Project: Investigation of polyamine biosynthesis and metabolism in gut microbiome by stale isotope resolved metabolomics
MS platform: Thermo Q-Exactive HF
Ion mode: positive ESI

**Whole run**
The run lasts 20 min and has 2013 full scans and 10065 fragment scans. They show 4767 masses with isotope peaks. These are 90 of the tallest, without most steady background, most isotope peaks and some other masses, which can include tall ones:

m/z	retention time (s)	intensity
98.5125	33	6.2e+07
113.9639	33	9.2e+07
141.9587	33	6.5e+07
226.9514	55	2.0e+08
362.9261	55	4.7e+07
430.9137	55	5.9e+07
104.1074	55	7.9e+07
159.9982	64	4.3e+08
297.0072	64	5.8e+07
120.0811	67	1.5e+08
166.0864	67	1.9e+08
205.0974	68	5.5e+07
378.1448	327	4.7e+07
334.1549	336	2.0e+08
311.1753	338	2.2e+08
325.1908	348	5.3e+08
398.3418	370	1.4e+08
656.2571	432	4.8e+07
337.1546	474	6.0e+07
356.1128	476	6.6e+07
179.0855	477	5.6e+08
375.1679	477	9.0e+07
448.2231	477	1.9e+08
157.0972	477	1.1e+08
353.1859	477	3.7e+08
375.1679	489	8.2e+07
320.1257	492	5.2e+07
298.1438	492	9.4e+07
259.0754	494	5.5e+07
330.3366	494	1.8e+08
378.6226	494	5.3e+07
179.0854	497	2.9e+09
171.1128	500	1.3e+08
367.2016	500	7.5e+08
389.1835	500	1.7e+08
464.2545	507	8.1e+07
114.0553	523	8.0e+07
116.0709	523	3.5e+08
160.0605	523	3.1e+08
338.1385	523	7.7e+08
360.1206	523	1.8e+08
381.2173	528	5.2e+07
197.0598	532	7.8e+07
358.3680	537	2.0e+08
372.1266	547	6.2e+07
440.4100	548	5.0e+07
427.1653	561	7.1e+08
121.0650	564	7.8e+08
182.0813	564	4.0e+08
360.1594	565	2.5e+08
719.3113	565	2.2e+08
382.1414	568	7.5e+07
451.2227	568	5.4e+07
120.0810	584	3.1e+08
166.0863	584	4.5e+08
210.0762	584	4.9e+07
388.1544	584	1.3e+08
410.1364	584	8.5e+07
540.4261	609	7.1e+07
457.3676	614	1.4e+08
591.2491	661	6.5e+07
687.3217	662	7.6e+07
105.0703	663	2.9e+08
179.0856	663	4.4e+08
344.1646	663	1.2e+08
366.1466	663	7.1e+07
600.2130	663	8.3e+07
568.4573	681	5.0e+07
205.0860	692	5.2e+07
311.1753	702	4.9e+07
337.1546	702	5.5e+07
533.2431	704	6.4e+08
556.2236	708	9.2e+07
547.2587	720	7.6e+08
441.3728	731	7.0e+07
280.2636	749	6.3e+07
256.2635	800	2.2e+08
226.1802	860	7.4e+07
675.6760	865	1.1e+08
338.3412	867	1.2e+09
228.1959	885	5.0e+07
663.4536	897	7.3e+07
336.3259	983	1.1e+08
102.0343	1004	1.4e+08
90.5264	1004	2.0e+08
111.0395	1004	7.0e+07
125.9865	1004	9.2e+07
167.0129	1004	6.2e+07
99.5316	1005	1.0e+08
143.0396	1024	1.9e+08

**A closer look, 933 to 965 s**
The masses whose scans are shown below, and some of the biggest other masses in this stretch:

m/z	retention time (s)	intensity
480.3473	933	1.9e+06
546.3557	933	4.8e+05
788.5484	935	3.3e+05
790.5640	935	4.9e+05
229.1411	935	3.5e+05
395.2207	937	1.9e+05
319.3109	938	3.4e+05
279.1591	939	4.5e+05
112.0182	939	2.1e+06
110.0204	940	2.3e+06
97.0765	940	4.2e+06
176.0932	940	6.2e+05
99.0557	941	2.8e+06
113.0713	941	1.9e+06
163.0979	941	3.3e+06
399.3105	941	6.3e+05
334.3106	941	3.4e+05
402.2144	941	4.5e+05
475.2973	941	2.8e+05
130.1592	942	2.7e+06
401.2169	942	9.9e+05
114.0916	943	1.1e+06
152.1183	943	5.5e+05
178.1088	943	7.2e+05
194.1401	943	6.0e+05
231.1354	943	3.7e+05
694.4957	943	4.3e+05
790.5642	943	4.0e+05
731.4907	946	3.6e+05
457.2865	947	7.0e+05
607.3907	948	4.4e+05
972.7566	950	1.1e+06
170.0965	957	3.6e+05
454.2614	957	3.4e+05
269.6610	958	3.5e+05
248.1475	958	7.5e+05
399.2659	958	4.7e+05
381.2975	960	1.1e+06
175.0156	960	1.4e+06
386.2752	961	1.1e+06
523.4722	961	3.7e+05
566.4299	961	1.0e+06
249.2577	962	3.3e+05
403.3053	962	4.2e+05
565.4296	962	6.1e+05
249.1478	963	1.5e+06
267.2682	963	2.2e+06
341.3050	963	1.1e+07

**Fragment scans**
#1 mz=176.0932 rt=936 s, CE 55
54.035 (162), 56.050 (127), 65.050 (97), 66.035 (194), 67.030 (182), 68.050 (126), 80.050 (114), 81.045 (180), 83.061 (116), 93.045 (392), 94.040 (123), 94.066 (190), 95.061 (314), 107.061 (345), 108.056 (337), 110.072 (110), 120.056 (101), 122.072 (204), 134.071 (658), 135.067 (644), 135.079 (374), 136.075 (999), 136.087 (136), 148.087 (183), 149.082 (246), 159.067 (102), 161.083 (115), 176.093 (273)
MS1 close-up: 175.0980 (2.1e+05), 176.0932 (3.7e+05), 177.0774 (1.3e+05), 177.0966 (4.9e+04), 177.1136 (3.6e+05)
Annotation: The ion is C8H10N5+. Estimated probability 0.99.
Fragment ions:
- 54.035: C3H4N+ loss of C5H6N4
- 56.050: C3H6N+ loss of C5H4N4
- 66.035: C4H4N+ loss of C4H6N4
- 67.030: C3H3N2+ loss of C5H7N3
- 68.050: C4H6N+ loss of C4H4N4
- 80.050: C5H6N+ loss of C3H4N4
- 81.045: C4H5N2+ loss of C4H5N3
- 83.061: C4H7N2+ loss of C4H3N3
- 93.045: C5H5N2+ loss of C3H5N3
- 94.040: C4H4N3+ loss of C4H6N2
- 94.066: C6H8N+ loss of C2H2N4
- 95.061: C5H7N2+ loss of C3H3N3
- 107.061: C6H7N2+ loss of C2H3N3
- 108.056: C5H6N3+ loss of C3H4N2
- 110.072: C5H8N3+ loss of C3H2N2
- 120.056: C6H6N3+ loss of C2H4N2
- 122.072: C6H8N3+ loss of C2H2N2
- 134.071: C7H8N3+ loss of CH2N2
- 135.067: C6H7N4+ loss of C2H3N
- 135.079: C7H9N3+•
- 136.075: C6H8N4+•
- 136.087: C7H10N3+ loss of CN2
- 149.082: C7H9N4+ loss of HCN
- 159.067: C8H7N4+ loss of NH3
- 176.093: precursor

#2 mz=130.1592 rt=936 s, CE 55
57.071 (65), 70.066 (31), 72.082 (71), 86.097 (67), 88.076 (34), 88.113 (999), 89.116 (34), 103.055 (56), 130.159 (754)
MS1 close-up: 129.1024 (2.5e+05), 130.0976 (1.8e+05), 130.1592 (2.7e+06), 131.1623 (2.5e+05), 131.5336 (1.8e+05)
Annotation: The ion is C8H20N+. Estimated probability 1.00. Likely class: Organonitrogen compounds. May be an in-source fragment.
Fragment ions:
- 57.071: C4H9+ loss of C4H11N
- 72.082: C4H10N+ loss of C4H10
- 86.097: C5H12N+ loss of C3H8
- 88.113: C5H14N+ loss of C3H6
- 130.159: precursor

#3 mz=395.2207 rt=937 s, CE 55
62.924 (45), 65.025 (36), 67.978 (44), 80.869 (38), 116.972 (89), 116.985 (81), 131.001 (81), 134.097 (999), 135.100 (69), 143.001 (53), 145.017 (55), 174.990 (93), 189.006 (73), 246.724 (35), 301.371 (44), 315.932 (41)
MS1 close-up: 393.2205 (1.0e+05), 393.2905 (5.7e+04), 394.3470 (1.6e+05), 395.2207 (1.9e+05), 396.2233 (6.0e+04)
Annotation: Tentative formulas, best first: C19H32N4O3P+ 0.11. By mass alone: 134.097 C9H12N+.

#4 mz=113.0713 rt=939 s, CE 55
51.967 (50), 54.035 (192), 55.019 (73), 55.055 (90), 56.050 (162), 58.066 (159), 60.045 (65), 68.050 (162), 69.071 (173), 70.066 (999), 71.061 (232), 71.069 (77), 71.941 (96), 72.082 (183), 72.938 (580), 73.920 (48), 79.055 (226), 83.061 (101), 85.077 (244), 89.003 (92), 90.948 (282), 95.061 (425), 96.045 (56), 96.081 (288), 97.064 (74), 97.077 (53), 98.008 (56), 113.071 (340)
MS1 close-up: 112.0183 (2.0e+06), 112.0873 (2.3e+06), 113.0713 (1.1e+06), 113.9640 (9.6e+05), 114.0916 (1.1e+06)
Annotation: Tentative composition C5H9N2O+. Estimated probability 0.80.
Fragment ions:
- 54.035: C3H4N+ loss of C2H5NO
- 55.019: C3H3O+ loss of C2H6N2
- 55.055: C4H7+ loss of CH2N2O
- 56.050: C3H6N+ loss of C2H3NO
- 58.066: C3H8N+ loss of C2HNO
- 60.045: C2H6NO+ loss of C3H3N
- 68.050: C4H6N+ loss of CH3NO
- 70.066: C4H8N+ loss of HNCO
- 71.061: C3H7N2+ loss of C2H2O
- 83.061: C4H7N2+ loss of CH2O
- 85.077: C4H9N2+ loss of CO
- 95.061: C5H7N2+ loss of H2O
- 96.045: C5H6NO+ loss of NH3
- 113.071: precursor

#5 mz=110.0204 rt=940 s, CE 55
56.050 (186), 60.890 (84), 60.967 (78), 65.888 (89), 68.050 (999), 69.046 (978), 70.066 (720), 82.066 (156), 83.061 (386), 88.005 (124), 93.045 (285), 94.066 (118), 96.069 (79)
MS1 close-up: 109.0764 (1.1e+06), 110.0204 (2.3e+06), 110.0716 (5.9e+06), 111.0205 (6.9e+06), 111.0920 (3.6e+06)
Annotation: Unassigned. The spectrum may be mixed.

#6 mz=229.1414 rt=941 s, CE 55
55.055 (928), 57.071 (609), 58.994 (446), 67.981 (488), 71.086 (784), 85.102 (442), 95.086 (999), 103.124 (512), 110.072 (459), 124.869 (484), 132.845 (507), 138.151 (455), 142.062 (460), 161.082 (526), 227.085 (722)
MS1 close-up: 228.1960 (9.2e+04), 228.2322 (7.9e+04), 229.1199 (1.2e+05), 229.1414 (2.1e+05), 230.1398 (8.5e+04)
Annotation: Tentative composition C10H22NaO4+. The call may need more than this one scan.

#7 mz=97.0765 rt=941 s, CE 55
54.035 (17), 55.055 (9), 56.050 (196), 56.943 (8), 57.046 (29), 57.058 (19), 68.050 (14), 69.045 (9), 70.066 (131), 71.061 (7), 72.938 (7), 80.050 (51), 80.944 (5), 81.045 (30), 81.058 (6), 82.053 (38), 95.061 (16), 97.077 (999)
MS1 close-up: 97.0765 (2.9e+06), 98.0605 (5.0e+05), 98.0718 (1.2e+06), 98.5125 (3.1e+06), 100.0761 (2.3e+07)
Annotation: The ion is C5H9N2+. Estimated probability 1.00.
Fragment ions:
- 54.035: C3H4N+ loss of C2H5N
- 55.055: C4H7+ loss of CH2N2
- 56.050: C3H6N+ loss of C2H3N
- 57.046: C2H5N2+ loss of C3H4
- 68.050: C4H6N+ loss of CH3N
- 69.045: C3H5N2+ loss of C2H4
- 70.066: C4H8N+ loss of HCN
- 80.050: C5H6N+ loss of NH3
- 81.045: C4H5N2+ loss of CH4
- 97.077: precursor

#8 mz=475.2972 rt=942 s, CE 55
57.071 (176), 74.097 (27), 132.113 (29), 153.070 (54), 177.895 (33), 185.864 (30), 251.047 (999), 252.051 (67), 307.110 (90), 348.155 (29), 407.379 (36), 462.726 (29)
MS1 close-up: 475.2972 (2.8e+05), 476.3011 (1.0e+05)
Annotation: C28H44O4P+; most likely C28H43O4P as [M+H]+. No structure assigned. Estimated probability 0.98. Likely class: Organic phosphoric acids and derivatives.
Structure candidates for C28H43O4P [M+H]+, most likely first:
- bis(2,4-ditert-butylphenyl) hydrogen phosphate, CC(C)(C)c1ccc(OP(=O)(O)Oc2ccc(C(C)(C)C)cc2C(C)(C)C)c(C(C)(C)C)c1, p=40%
- CC(C)(C)CC(C)(C)c1ccc(OP(=O)(O)Oc2ccc(C(C)(C)CC(C)(C)C)cc2)cc1, p=12%
- bis(2,6-ditert-butylphenyl) hydrogen phosphate, CC(C)(C)c1cccc(C(C)(C)C)c1OP(=O)(O)Oc1c(C(C)(C)C)cccc1C(C)(C)C, p=6%
- bis(4-tert-butylphenyl) 2-ethylhexyl phosphate, CCCCC(CC)COP(=O)(Oc1ccc(C(C)(C)C)cc1)Oc1ccc(C(C)(C)C)cc1, p=4%
- bis(3,5-ditert-butylphenyl) hydrogen phosphate, CC(C)(C)c1cc(OP(=O)(O)Oc2cc(C(C)(C)C)cc(C(C)(C)C)c2)cc(C(C)(C)C)c1, p=3%
- something else, p=35%
Fragment ions:
- 57.071: C4H9+
- 153.070: C12H9+
- 251.047: C12H12O4P+
- 307.110: C16H20O4P+ loss of C12H24

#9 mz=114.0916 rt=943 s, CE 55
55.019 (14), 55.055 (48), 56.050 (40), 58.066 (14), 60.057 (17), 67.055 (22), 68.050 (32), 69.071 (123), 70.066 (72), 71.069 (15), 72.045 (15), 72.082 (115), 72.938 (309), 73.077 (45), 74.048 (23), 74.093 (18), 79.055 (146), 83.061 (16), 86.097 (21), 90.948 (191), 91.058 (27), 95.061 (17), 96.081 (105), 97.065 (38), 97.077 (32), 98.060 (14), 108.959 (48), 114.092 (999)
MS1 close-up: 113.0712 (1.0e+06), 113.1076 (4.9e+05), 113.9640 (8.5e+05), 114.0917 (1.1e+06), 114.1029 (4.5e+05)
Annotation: C6H12NO+; most likely C6H11NO as [M+H]+. No structure assigned. Estimated probability 0.75. The spectrum may be mixed.
Structure candidates, most likely first:
- Caprolactam, OC1=NCCCCC1 as [M+H]+, p=12%
- Aminocaproic acid, NCCCCCC(=O)O as [M+H-H2O]+, p=4%
- Leucine, CC(C)CC(N)C(=O)O as [M+H-H2O]+, p=4%
- 3-iminohexan-2-one, CCCC(=N)C(C)=O as [M+H]+, p=3%
- something else, p=77%
Fragment ions:
- 55.019: C3H3O+ loss of C3H9N
- 55.055: C4H7+ loss of C2H5NO
- 56.050: C3H6N+ loss of C3H6O
- 58.066: C3H8N+ loss of C3H4O
- 67.055: C5H7+ loss of CH5NO
- 68.050: C4H6N+ loss of C2H6O
- 69.071: C5H9+ loss of CH3NO
- 70.066: C4H8N+ loss of C2H4O
- 72.045: C3H6NO+ loss of C3H6
- 72.082: C4H10N+ loss of C2H2O
- 79.055: C6H7+ loss of H2O + NH3
- 86.097: C5H12N+ loss of CO
- 96.081: C6H10N+ loss of H2O
- 97.065: C6H9O+ loss of NH3
- 98.060: C5H8NO+ loss of CH4
- 114.092: precursor

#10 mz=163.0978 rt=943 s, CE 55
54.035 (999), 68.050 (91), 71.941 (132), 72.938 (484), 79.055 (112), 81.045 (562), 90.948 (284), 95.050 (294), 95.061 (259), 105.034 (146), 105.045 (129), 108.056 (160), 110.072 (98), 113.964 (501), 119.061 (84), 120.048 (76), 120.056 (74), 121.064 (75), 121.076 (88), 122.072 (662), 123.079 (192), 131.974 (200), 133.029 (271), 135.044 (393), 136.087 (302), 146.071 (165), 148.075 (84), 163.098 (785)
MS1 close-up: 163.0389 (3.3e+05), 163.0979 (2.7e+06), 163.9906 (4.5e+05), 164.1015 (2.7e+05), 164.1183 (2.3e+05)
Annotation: The ion is C8H11N4+. Estimated probability 0.99.
Fragment ions:
- 54.035: C3H4N+ loss of C5H7N3
- 68.050: C4H6N+ loss of C4H5N3
- 79.055: C6H7+ loss of C2H4N4
- 81.045: C4H5N2+ loss of C4H6N2
- 95.061: C5H7N2+ loss of C3H4N2
- 105.045: C6H5N2+ loss of C2H6N2
- 108.056: C5H6N3+ loss of C3H5N
- 110.072: C5H8N3+ loss of C3H3N
- 119.061: C7H7N2+ loss of CH4N2
- 120.056: C6H6N3+ loss of C2H5N
- 121.076: C7H9N2+ loss of CH2N2
- 122.072: C6H8N3+ loss of C2H3N
- 123.079: C6H9N3+•
- 136.087: C7H10N3+ loss of HCN
- 146.071: C8H8N3+ loss of NH3
- 163.098: precursor

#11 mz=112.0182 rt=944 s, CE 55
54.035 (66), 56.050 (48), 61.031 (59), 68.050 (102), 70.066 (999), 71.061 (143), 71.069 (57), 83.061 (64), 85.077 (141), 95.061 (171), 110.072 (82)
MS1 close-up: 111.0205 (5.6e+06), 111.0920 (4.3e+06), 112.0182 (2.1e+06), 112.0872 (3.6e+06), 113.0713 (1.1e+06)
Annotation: No confident match or formula. The spectrum may be mixed.

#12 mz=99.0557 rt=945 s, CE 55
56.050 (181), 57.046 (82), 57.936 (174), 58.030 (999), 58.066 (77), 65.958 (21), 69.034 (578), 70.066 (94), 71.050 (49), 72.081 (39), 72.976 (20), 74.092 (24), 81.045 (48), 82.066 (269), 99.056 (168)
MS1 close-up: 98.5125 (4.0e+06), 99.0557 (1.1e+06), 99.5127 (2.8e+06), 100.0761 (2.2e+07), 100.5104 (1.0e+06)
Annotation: Tentative composition C4H7N2O+. Estimated probability 0.89. The spectrum may be mixed.
Fragment ions:
- 56.050: C3H6N+ loss of HNCO
- 57.046: C2H5N2+ loss of C2H2O
- 58.030: C2H4NO+ loss of C2H3N
- 81.045: C4H5N2+ loss of H2O
- 99.056: precursor

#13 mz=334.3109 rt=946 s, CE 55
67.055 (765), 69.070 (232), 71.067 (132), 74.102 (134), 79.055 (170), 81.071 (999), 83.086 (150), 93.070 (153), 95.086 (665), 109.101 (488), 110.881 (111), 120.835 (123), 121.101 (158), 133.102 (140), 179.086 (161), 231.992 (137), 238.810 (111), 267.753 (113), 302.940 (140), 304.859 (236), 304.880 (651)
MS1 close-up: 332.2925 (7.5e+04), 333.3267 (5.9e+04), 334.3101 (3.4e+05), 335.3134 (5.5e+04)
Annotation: The ion is C22H40NO+. Estimated probability 1.00.
Fragment ions:
- 67.055: C5H7+
- 69.070: C5H9+
- 79.055: C6H7+
- 81.071: C6H9+
- 83.086: C6H11+
- 93.070: C7H9+
- 95.086: C7H11+
- 109.101: C8H13+
- 121.101: C9H13+
- 133.102: C10H13+

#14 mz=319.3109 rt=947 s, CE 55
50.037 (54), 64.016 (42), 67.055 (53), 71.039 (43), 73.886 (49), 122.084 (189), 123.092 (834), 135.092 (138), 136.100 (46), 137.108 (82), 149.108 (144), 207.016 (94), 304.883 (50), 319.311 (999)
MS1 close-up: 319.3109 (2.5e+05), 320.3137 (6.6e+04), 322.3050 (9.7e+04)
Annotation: Tentative composition C21H39N2+. Estimated probability 0.85.
Fragment ions:
- 67.055: C5H7+
- 122.084: C7H10N2+•
- 123.092: C7H11N2+ loss of C14H28
- 135.092: C8H11N2+ loss of C13H28
- 137.108: C8H13N2+ loss of C13H26
- 149.108: C9H13N2+ loss of C12H26
- 319.311: precursor

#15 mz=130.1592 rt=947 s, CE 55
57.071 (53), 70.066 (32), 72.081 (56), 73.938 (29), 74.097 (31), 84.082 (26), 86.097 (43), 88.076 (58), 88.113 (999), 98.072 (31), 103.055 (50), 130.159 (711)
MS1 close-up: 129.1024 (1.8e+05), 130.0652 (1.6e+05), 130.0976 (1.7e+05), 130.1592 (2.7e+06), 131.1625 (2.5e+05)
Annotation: The ion is C8H20N+. May be an in-source fragment. Estimated probability 1.00.
Fragment ions:
- 57.071: C4H9+ loss of C4H11N
- 72.081: C4H10N+ loss of C4H10
- 86.097: C5H12N+ loss of C3H8
- 88.113: C5H14N+ loss of C3H6
- 130.159: precursor

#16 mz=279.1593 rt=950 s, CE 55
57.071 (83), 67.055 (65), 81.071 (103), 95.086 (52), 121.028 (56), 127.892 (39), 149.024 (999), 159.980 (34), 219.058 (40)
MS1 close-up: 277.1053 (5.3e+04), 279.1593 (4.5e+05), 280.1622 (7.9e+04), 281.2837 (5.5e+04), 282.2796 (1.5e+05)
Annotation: C16H23O4+; most likely C16H22O4 as [M+H]+. No structure assigned. Estimated probability 0.98. Likely class: Benzene and substituted derivatives.
Fragment ions:
- 57.071: C4H9+
- 67.055: C5H7+
- 81.071: C6H9+ loss of C10H14O4
- 95.086: C7H11+ loss of C9H12O4
- 121.028: C7H5O2+ loss of C9H18O2
- 149.024: C8H5O3+ loss of C8H18O

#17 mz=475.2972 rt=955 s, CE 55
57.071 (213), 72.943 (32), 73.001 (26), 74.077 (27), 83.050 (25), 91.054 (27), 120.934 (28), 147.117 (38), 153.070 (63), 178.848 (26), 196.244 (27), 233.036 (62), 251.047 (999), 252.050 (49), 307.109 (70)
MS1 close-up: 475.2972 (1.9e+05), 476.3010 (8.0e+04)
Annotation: C28H44O4P+; most likely C28H43O4P as [M+H]+. No structure assigned. Estimated probability 0.97.
Structure candidates for C28H43O4P [M+H]+, most likely first:
- bis(2,4-ditert-butylphenyl) hydrogen phosphate, CC(C)(C)c1ccc(OP(=O)(O)Oc2ccc(C(C)(C)C)cc2C(C)(C)C)c(C(C)(C)C)c1, p=40%
- CC(C)(C)CC(C)(C)c1ccc(OP(=O)(O)Oc2ccc(C(C)(C)CC(C)(C)C)cc2)cc1, p=12%
- bis(2,6-ditert-butylphenyl) hydrogen phosphate, CC(C)(C)c1cccc(C(C)(C)C)c1OP(=O)(O)Oc1c(C(C)(C)C)cccc1C(C)(C)C, p=6%
- bis(4-tert-butylphenyl) 2-ethylhexyl phosphate, CCCCC(CC)COP(=O)(Oc1ccc(C(C)(C)C)cc1)Oc1ccc(C(C)(C)C)cc1, p=4%
- bis(3,5-ditert-butylphenyl) hydrogen phosphate, CC(C)(C)c1cc(OP(=O)(O)Oc2cc(C(C)(C)C)cc(C(C)(C)C)c2)cc(C(C)(C)C)c1, p=3%
- something else, p=35%
Fragment ions:
- 57.071: C4H9+
- 153.070: C12H9+
- 233.036: C12H10O3P+
- 251.047: C12H12O4P+

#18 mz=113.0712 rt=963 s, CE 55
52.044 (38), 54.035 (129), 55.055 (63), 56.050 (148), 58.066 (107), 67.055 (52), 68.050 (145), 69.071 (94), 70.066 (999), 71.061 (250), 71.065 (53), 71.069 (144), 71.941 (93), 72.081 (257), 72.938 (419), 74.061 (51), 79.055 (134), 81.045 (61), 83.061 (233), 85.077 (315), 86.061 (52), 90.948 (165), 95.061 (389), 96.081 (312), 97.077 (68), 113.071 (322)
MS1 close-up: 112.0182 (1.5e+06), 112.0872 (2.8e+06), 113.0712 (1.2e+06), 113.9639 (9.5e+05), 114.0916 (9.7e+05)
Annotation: Tentative composition C5H9N2O+. Estimated probability 0.80. The spectrum may be mixed.
Fragment ions:
- 54.035: C3H4N+ loss of C2H5NO
- 55.055: C4H7+ loss of CH2N2O
- 56.050: C3H6N+ loss of C2H3NO
- 58.066: C3H8N+ loss of C2HNO
- 68.050: C4H6N+ loss of CH3NO
- 70.066: C4H8N+ loss of HNCO
- 71.061: C3H7N2+ loss of C2H2O
- 74.061: C3H8NO+ loss of C2HN
- 81.045: C4H5N2+ loss of CH4O
- 83.061: C4H7N2+ loss of CH2O
- 85.077: C4H9N2+ loss of CO
- 86.061: C4H8NO+ loss of HCN
- 95.061: C5H7N2+ loss of H2O
- 113.071: precursor

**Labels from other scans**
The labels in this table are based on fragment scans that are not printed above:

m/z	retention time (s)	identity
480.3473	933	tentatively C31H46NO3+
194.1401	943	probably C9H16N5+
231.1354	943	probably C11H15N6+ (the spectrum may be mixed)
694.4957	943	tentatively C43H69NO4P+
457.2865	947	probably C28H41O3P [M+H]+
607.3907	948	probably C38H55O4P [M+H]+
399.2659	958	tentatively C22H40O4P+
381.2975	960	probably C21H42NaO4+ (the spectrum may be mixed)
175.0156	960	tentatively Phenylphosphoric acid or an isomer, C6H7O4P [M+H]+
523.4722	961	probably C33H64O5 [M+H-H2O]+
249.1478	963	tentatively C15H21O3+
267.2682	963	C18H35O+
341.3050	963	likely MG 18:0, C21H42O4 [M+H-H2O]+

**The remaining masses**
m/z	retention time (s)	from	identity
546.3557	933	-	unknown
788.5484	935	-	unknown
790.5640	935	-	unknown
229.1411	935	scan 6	tentatively C10H22NaO4+
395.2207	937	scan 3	unknown
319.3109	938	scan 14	tentatively C21H39N2+
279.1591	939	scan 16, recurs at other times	probably C16H22O4 [M+H]+ (perhaps background, or a peak's tail)
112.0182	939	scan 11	unknown
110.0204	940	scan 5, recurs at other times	unknown (perhaps background, or a peak's tail)
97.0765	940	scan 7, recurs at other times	C5H9N2+ (perhaps background, or a peak's tail)
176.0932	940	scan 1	C8H10N5+
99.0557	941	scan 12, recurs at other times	tentatively C4H7N2O+ (the spectrum may be mixed) (perhaps background, or a peak's tail)
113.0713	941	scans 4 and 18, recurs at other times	tentatively C5H9N2O+ (perhaps background, or a peak's tail)
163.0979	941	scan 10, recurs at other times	C8H11N4+ (perhaps background, or a peak's tail)
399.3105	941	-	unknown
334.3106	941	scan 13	C22H40NO+
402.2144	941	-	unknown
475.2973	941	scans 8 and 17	probably C28H43O4P [M+H]+
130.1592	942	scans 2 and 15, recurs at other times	C8H20N+ (perhaps background, or a peak's tail)
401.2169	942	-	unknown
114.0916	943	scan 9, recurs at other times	probably C6H11NO [M+H]+ (the spectrum may be mixed) (perhaps background, or a peak's tail)
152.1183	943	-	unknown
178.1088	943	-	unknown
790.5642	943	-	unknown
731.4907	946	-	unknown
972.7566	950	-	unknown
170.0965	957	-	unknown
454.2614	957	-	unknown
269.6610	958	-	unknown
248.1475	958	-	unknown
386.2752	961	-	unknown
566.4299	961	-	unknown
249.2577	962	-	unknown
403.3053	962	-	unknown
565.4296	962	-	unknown